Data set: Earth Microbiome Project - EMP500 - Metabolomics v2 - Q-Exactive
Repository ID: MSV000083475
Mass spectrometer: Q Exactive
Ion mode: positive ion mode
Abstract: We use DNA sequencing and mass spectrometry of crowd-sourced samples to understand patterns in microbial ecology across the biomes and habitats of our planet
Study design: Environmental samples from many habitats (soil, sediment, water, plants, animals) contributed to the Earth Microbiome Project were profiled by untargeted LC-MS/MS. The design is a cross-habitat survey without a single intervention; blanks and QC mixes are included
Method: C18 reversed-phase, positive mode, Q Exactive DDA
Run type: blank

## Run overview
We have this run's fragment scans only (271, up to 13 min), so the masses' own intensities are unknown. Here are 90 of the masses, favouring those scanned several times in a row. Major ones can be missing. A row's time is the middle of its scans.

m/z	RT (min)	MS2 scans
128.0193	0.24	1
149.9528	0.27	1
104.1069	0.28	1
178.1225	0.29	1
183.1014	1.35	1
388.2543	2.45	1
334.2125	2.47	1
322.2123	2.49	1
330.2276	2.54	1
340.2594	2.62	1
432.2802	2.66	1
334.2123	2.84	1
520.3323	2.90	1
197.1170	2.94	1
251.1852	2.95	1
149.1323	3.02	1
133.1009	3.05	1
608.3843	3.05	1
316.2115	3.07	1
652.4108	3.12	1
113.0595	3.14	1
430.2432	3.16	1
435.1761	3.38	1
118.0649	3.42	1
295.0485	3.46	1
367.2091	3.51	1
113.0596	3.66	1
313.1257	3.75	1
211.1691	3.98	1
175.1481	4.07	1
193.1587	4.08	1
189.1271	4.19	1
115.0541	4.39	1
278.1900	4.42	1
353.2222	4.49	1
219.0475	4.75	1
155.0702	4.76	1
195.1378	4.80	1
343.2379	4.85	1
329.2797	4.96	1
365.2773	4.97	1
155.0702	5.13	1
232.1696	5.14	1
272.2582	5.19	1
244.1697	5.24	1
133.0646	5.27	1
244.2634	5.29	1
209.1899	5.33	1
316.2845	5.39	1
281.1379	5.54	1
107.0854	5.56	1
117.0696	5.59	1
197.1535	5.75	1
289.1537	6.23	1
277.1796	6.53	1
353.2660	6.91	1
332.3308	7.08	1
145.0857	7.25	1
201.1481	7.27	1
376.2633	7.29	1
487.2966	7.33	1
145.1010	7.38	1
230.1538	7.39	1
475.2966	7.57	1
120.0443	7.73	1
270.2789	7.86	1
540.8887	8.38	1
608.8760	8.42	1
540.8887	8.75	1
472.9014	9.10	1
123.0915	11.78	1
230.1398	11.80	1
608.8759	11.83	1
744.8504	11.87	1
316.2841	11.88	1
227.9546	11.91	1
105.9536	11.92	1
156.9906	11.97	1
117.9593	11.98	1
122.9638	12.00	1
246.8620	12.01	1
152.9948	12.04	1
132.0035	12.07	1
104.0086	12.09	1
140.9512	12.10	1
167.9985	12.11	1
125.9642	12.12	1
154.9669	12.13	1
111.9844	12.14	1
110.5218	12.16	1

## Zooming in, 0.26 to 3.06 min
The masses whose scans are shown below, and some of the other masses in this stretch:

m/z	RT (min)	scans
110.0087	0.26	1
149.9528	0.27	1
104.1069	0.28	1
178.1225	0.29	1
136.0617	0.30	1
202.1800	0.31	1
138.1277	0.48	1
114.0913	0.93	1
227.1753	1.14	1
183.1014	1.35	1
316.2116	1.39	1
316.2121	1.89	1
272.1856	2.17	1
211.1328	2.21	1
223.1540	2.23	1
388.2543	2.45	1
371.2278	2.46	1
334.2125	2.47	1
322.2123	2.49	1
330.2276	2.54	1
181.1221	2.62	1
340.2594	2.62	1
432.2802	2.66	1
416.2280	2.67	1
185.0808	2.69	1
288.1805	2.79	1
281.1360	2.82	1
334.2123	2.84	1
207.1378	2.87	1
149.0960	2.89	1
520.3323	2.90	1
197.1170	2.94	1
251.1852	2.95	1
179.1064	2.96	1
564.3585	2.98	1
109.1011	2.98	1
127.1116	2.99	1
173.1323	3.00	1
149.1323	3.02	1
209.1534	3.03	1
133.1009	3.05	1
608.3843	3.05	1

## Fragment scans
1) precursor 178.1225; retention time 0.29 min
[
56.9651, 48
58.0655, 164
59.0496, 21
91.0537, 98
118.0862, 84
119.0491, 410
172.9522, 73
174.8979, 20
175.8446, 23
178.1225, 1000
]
Composition C11H16NO+; not identified further.
Candidates for C11H16NO [M]+, with the chance of each:
(3-formylphenyl)methyl-trimethylazanium, C[N+](C)(C)Cc1cccc(C=O)c1, p=0.34
(2-formylphenyl)methyl-trimethylazanium, C[N+](C)(C)Cc1ccccc1C=O, p=0.27
trimethyl(phenacyl)azanium, C[N+](C)(C)CC(=O)c1ccccc1, p=0.16
(4-formylphenyl)methyl-trimethylazanium, C[N+](C)(C)Cc1ccc(C=O)cc1, p=0.04
none of these, p=0.19
Peaks:
58.0655 C3H8N+
59.0496 C3H7O+
91.0537 C7H7+ (loss of C4H9NO)
119.0491 C8H7O+ (loss of C3H9N)
178.1225 C11H16NO+ (precursor)

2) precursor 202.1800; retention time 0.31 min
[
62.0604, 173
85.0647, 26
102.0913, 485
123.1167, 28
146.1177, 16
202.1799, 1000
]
4-Hydroxy-1-(2-hydroxyethyl)-2,2,6,6-tetramethylpiperidine, C11H23NO2, [M+H]+, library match (level 2). SMILES CC1(C)CC(O)CC(C)(C)N1CCO A positional isomer or stereoisomer could give the same spectrum.
Peaks:
62.0604 C2H8NO+
85.0647 C5H9O+
102.0913 C5H12NO+
123.1167 C9H15+
146.1177 C7H16NO2+ (loss of C4H8)
202.1799 C11H24NO2+ (precursor)

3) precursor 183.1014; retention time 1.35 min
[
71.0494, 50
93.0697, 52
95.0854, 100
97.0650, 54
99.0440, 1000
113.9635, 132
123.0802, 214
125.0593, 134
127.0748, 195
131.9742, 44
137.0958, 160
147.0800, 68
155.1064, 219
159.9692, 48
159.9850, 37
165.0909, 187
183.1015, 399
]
Composition C10H15O3+; not identified further.
Peaks:
71.0494 C4H7O+
93.0697 C7H9+ (loss of C3H6O3)
95.0854 C7H11+ (loss of C3H4O3)
97.0650 C6H9O+ (loss of C4H6O2)
99.0440 C5H7O2+ (loss of C5H8O)
123.0802 C8H11O+ (loss of C2H4O2)
125.0593 C7H9O2+ (loss of C3H6O)
127.0748 C7H11O2+ (loss of C3H4O)
137.0958 C9H13O+ (loss of CH2O2)
147.0800 C10H11O+ (loss of 2 H2O)
155.1064 C9H15O2+ (loss of CO)
165.0909 C10H13O2+ (loss of H2O)
183.1015 C10H15O3+ (precursor)

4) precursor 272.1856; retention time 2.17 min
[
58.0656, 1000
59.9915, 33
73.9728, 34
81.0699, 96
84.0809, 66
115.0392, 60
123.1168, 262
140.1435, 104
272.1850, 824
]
Ion C14H26NO4+, likely [M+H]+ of C14H25NO4; structure open. Class: Fatty Acyls.
Candidates for C14H25NO4 [M+H]+, with the chance of each:
COC(=O)CCC(=O)OC1CC(C)(C)NC(C)(C)C1, p=0.25
CC1(C)CC(OC(=O)CCCC(=O)O)CC(C)(C)N1, p=0.23
CC(CC(=O)OC1CC(C)(C)NC(C)(C)C1)C(=O)O, p=0.04
none of these, p=0.48
Peaks:
58.0656 C3H8N+
81.0699 C6H9+
84.0809 C5H10N+
115.0392 C5H7O3+
123.1168 C9H15+
140.1435 C9H18N+
272.1850 C14H26NO4+ (precursor)

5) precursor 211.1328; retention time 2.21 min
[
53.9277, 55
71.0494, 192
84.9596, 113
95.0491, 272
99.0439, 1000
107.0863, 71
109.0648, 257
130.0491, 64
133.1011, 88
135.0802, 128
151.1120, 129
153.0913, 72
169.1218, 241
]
Composition C12H19O3+; not identified further.
Peaks:
71.0494 C4H7O+
95.0491 C6H7O+
99.0439 C5H7O2+
107.0863 C8H11+
109.0648 C7H9O+
133.1011 C10H13+ (loss of C2H6O3)
135.0802 C9H11O+ (loss of C3H8O2)
151.1120 C10H15O+ (loss of C2H4O2)
153.0913 C9H13O2+ (loss of C3H6O)
169.1218 C10H17O2+ (loss of C2H2O)

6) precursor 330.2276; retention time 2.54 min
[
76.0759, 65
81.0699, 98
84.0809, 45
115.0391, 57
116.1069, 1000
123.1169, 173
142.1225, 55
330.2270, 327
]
Ion C17H32NO5+, likely [M+H]+ of C17H31NO5; structure open. Class: Fatty Acyls.
Candidates for C17H31NO5 [M+H]+, with the chance of each:
COCCN1C(C)(C)CC(OC(=O)CCCC(=O)O)CC1(C)C (in silico), p=0.09
COCCN1C(C)(C)CC(OC(=O)CCC(=O)OC)CC1(C)C (in silico), p=0.06
none of these, p=0.85
Peaks:
76.0759 C3H10NO+
81.0699 C6H9+
84.0809 C5H10N+
115.0391 C5H7O3+
116.1069 C6H14NO+
123.1169 C9H15+
142.1225 C8H16NO+
330.2270 C17H32NO5+ (precursor)

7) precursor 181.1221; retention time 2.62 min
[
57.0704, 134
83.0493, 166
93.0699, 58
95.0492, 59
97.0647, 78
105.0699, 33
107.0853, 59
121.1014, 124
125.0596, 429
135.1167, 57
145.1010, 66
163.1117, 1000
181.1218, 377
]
Ion C11H17O2+, likely [M+H]+ of C11H16O2; structure open.
Candidates for C11H16O2 [M+H]+, with the chance of each:
3-methyl-1-(7-oxabicyclo[2.2.1]heptan-2-yl)but-2-en-1-one, CC(C)=CC(=O)C1CC2CCC1O2, p=0.06
2,2-dimethyl-5,6,7,8-tetrahydro-3H-chromen-4-one, CC1(C)CC(=O)C2=C(CCCC2)O1, p=0.06
CC(C)=CC(=O)CC1CCCC1=O (in silico), p=0.03
none of these, p=0.85
Peaks:
57.0704 C4H9+
83.0493 C5H7O+ (loss of C6H10O)
93.0699 C7H9+ (loss of C4H8O2)
95.0492 C6H7O+ (loss of C5H10O)
97.0647 C6H9O+ (loss of C5H8O)
107.0853 C8H11+ (loss of C3H6O2)
121.1014 C9H13+ (loss of C2H4O2)
125.0596 C7H9O2+ (loss of C4H8)
135.1167 C10H15+ (loss of CH2O2)
145.1010 C11H13+ (loss of 2 H2O)
163.1117 C11H15O+ (loss of H2O)
181.1218 C11H17O2+ (precursor)

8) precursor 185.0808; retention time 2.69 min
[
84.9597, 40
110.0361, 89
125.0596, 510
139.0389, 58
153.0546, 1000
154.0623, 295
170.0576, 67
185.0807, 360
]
3,4,5-Trimethoxyphenol, C9H12O4, [M+H]+, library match (level 2). SMILES COc1cc(O)cc(OC)c1OC A positional isomer or stereoisomer could give the same spectrum. Belongs to Phenols.
Peaks:
125.0596 C7H9O2+ (loss of C2H4O2)
139.0389 C7H7O3+ (loss of C2H6O)
153.0546 C8H9O3+ (loss of CH4O)
154.0623 C8H10O3+•
185.0807 C9H13O4+ (precursor)

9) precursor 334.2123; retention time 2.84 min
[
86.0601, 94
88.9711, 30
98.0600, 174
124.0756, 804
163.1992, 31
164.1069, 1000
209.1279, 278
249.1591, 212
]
Ion C18H28N3O3+, likely [M+H]+ of C18H27N3O3; structure open.
Candidates for C18H27N3O3 [M+H]+, with the chance of each:
O=C1CCCN1C=CCC(CCN1CCCC1=O)N1CCCC1=O (in silico), p=0.07
O=C1CCCN1C1CC(N2CCCC2=O)CC(N2CCCC2=O)C1 (in silico), p=0.03
none of these, p=0.90
Peaks:
86.0601 C4H8NO+
98.0600 C5H8NO+
124.0756 C7H10NO+
164.1069 C10H14NO+
209.1279 C11H17N2O2+
249.1591 C14H21N2O2+ (loss of C4H7NO)

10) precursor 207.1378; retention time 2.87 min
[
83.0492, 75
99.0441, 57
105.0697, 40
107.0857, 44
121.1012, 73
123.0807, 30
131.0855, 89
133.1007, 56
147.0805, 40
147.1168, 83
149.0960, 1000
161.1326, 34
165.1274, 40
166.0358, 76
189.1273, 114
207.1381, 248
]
Composition C13H19O2+; not identified further.
Peaks:
83.0492 C5H7O+
99.0441 C5H7O2+
105.0697 C8H9+
107.0857 C8H11+
121.1012 C9H13+ (loss of C4H6O2)
131.0855 C10H11+ (loss of C3H8O2)
133.1007 C10H13+ (loss of C3H6O2)
147.0805 C10H11O+ (loss of C3H8O)
147.1168 C11H15+ (loss of C2H4O2)
149.0960 C10H13O+ (loss of C3H6O)
189.1273 C13H17O+ (loss of H2O)
207.1381 C13H19O2+ (precursor)

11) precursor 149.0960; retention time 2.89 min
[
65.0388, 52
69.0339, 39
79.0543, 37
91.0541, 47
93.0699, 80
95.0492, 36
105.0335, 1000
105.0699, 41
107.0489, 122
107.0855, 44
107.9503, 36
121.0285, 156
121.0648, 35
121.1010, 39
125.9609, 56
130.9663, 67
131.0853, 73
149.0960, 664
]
Composition C10H13O+; not identified further.
Peaks:
65.0388 C5H5+ (loss of C5H8O)
91.0541 C7H7+ (loss of C3H6O)
93.0699 C7H9+ (loss of C3H4O)
105.0335 C7H5O+ (loss of C3H8)
105.0699 C8H9+ (loss of C2H4O)
107.0489 C7H7O+ (loss of C3H6)
107.0855 C8H11+ (loss of C2H2O)
131.0853 C10H11+ (loss of H2O)
149.0960 C10H13O+ (precursor)

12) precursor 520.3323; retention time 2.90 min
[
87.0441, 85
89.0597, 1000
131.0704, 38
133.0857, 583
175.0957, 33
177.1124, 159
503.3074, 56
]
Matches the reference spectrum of undecaethylene glycol. Formula C22H46O12, ion [M+NH4]+, structure OCCOCCOCCOCCOCCOCCOCCOCCOCCOCCOCCO. (Organic oxygen compounds / Organooxygen compounds).
Peaks:
87.0441 C4H7O2+
89.0597 C4H9O2+
131.0704 C6H11O3+
133.0857 C6H13O3+
175.0957 C8H15O4+
177.1124 C8H17O4+

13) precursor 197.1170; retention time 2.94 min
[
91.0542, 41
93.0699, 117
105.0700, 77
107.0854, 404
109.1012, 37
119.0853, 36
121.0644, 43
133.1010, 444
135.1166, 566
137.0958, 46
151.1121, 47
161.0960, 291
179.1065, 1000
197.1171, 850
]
Putatively Loliolide (C11H16O3, [M+H]+): CC1(C)CC(O)CC2(C)OC(=O)C=C12. Belongs to Organoheterocyclic compounds / Benzofurans.
Peaks:
91.0542 C7H7+
93.0699 C7H9+
105.0700 C8H9+ (loss of C3H8O3)
107.0854 C8H11+ (loss of C3H6O3)
109.1012 C8H13+ (loss of C3H4O3)
119.0853 C9H11+ (loss of C2H6O3)
121.0644 C8H9O+ (loss of C3H8O2)
133.1010 C10H13+ (loss of CH2O2 + H2O)
135.1166 C10H15+ (loss of CH2O3)
137.0958 C9H13O+ (loss of C2H4O2)
151.1121 C10H15O+ (loss of CH2O2)
161.0960 C11H13O+ (loss of 2 H2O)
179.1065 C11H15O2+ (loss of H2O)
197.1171 C11H17O3+ (precursor)

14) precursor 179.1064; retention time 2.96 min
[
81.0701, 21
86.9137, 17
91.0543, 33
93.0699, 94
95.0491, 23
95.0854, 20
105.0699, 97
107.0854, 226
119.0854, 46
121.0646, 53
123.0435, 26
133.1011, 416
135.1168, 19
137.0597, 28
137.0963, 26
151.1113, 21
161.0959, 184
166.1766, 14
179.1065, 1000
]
Comes out with scan 13, and together they fit one molecule, C11H16O3, as [M+H]+ there and [M+H-H2O]+ here. So this ion is probably C11H15O2+.
Peaks:
81.0701 C6H9+ (loss of C5H6O2)
91.0543 C7H7+ (loss of C4H8O2)
93.0699 C7H9+ (loss of C4H6O2)
95.0491 C6H7O+ (loss of C5H8O)
95.0854 C7H11+ (loss of C4H4O2)
105.0699 C8H9+ (loss of C3H6O2)
107.0854 C8H11+ (loss of C3H4O2)
119.0854 C9H11+ (loss of C2H4O2)
121.0646 C8H9O+ (loss of C3H6O)
123.0435 C7H7O2+ (loss of C4H8)
133.1011 C10H13+ (loss of CH2O2)
135.1168 C10H15+ (loss of CO2)
137.0597 C8H9O2+ (loss of C3H6)
137.0963 C9H13O+ (loss of C2H2O)
151.1113 C10H15O+ (loss of CO)
161.0959 C11H13O+ (loss of H2O)
179.1065 C11H15O2+ (precursor)

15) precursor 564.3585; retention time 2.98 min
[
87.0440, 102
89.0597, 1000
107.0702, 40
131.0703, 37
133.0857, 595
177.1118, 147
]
Putatively dodecaethylene glycol (C24H50O13, [M+NH4]+): OCCOCCOCCOCCOCCOCCOCCOCCOCCOCCOCCOCCO Isomers are not excluded. Class: Organooxygen compounds.
Peaks:
87.0440 C4H7O2+
89.0597 C4H9O2+
131.0703 C6H11O3+
133.0857 C6H13O3+
177.1118 C8H17O4+

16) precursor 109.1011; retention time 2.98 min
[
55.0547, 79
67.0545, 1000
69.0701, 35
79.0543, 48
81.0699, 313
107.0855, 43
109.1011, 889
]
Composition C8H13+; not identified further.
Peaks:
55.0547 C4H7+ (loss of C4H6)
67.0545 C5H7+ (loss of C3H6)
79.0543 C6H7+ (loss of C2H6)
81.0699 C6H9+ (loss of C2H4)
109.1011 C8H13+ (precursor)

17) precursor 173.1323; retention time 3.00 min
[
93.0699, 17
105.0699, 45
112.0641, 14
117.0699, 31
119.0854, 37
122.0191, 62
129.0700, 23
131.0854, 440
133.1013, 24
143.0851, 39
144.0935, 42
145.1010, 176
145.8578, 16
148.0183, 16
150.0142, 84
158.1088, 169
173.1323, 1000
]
Composition C13H17+; not identified further.
Peaks:
105.0699 C8H9+ (loss of C5H8)
117.0699 C9H9+ (loss of C4H8)
119.0854 C9H11+ (loss of C4H6)
129.0700 C10H9+ (loss of C3H8)
131.0854 C10H11+ (loss of C3H6)
133.1013 C10H13+ (loss of C3H4)
143.0851 C11H11+ (loss of C2H6)
145.1010 C11H13+ (loss of C2H4)
158.1088 C12H14+•
173.1323 C13H17+ (precursor)

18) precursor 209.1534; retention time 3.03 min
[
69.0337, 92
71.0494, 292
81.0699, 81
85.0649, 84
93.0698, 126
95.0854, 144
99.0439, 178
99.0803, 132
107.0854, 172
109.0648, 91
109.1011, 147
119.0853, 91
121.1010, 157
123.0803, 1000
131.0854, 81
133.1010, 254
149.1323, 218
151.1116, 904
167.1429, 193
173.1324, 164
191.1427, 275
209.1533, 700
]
Composition C13H21O2+; not identified further.
Candidates for C13H20O2 [M+H]+, with the chance of each:
CC(=O)C=CC12OC1(C)CCCC2(C)C, p=0.41
6,10-dimethylundeca-3,5-diene-2,9-dione, CC(=O)C=CC=C(C)CCC(=O)C(C)C, p=0.04
none of these, p=0.55
Peaks:
69.0337 C4H5O+
71.0494 C4H7O+
81.0699 C6H9+
85.0649 C5H9O+
93.0698 C7H9+
95.0854 C7H11+
99.0439 C5H7O2+
99.0803 C6H11O+
107.0854 C8H11+
109.0648 C7H9O+
109.1011 C8H13+
119.0853 C9H11+ (loss of C4H10O2)
121.1010 C9H13+ (loss of C4H8O2)
123.0803 C8H11O+ (loss of C5H10O)
131.0854 C10H11+
133.1010 C10H13+ (loss of C3H8O2)
149.1323 C11H17+ (loss of C2H4O2)
151.1116 C10H15O+ (loss of C3H6O)
167.1429 C11H19O+ (loss of C2H2O)
173.1324 C13H17+ (loss of 2 H2O)
191.1427 C13H19O+ (loss of H2O)
209.1533 C13H21O2+ (precursor)

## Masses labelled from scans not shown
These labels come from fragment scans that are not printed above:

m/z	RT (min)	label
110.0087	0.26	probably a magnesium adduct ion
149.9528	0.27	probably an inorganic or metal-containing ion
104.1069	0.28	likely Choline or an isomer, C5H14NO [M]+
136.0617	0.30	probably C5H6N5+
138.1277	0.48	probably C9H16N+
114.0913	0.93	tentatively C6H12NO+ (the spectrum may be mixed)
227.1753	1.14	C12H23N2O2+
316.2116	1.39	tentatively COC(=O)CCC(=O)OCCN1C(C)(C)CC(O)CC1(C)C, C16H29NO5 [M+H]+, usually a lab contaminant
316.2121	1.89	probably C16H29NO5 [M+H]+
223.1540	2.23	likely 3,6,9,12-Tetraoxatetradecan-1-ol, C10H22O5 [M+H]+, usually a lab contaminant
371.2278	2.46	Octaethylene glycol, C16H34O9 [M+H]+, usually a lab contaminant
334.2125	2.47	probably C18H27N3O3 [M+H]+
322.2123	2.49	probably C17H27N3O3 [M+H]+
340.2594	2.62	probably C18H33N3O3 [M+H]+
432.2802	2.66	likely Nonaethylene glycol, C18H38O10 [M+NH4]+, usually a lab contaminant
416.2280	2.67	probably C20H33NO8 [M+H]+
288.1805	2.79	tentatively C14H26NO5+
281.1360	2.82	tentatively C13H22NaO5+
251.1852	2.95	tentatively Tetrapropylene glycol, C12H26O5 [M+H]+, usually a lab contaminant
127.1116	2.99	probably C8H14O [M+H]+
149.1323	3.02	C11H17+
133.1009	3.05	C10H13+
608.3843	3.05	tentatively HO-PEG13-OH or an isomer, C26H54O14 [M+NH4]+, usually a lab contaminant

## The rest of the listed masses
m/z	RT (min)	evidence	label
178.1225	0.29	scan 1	C11H16NO+
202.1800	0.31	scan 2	putatively 4-Hydroxy-1-(2-hydroxyethyl)-2,2,6,6-tetramethylpiperidine, C11H23NO2 [M+H]+, usually a lab contaminant
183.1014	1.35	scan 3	C10H15O3+
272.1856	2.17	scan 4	probably C14H25NO4 [M+H]+
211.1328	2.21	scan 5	C12H19O3+
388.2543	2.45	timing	probably [M+NH4]+ of the molecule that gives 371.2278 (Octaethylene glycol), usually a lab contaminant
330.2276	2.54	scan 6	probably C17H31NO5 [M+H]+
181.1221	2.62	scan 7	probably C11H16O2 [M+H]+
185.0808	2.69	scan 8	putatively 3,4,5-Trimethoxyphenol, C9H12O4 [M+H]+
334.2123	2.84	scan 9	probably C18H27N3O3 [M+H]+
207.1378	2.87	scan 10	C13H19O2+
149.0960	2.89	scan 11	C10H13O+
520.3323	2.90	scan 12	putatively undecaethylene glycol, C22H46O12 [M+NH4]+, usually a lab contaminant
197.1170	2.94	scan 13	putatively Loliolide, C11H16O3 [M+H]+
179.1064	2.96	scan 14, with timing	probably [M+H-H2O]+ of the molecule that gives 197.1170 (putatively Loliolide)
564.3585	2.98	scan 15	putatively dodecaethylene glycol, C24H50O13 [M+NH4]+, usually a lab contaminant
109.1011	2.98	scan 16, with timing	probably [M+H-H2O]+ of the molecule that gives 127.1116 (C8H14O)
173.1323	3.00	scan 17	C13H17+
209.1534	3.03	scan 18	C13H21O2+

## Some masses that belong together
- At 2.46 min, 2 masses probably come from one molecule, Octaethylene glycol (C16H34O9), usually a lab contaminant: 371.2278 [M+H]+ and 388.2543 [M+NH4]+.
- At 2.94 min, 2 masses probably come from one molecule, putatively Loliolide (C11H16O3): 197.1170 [M+H]+ and 179.1064 [M+H-H2O]+.
- At 2.99 min, 2 masses probably come from one molecule, C8H14O: 127.1116 [M+H]+ and 109.1011 [M+H-H2O]+.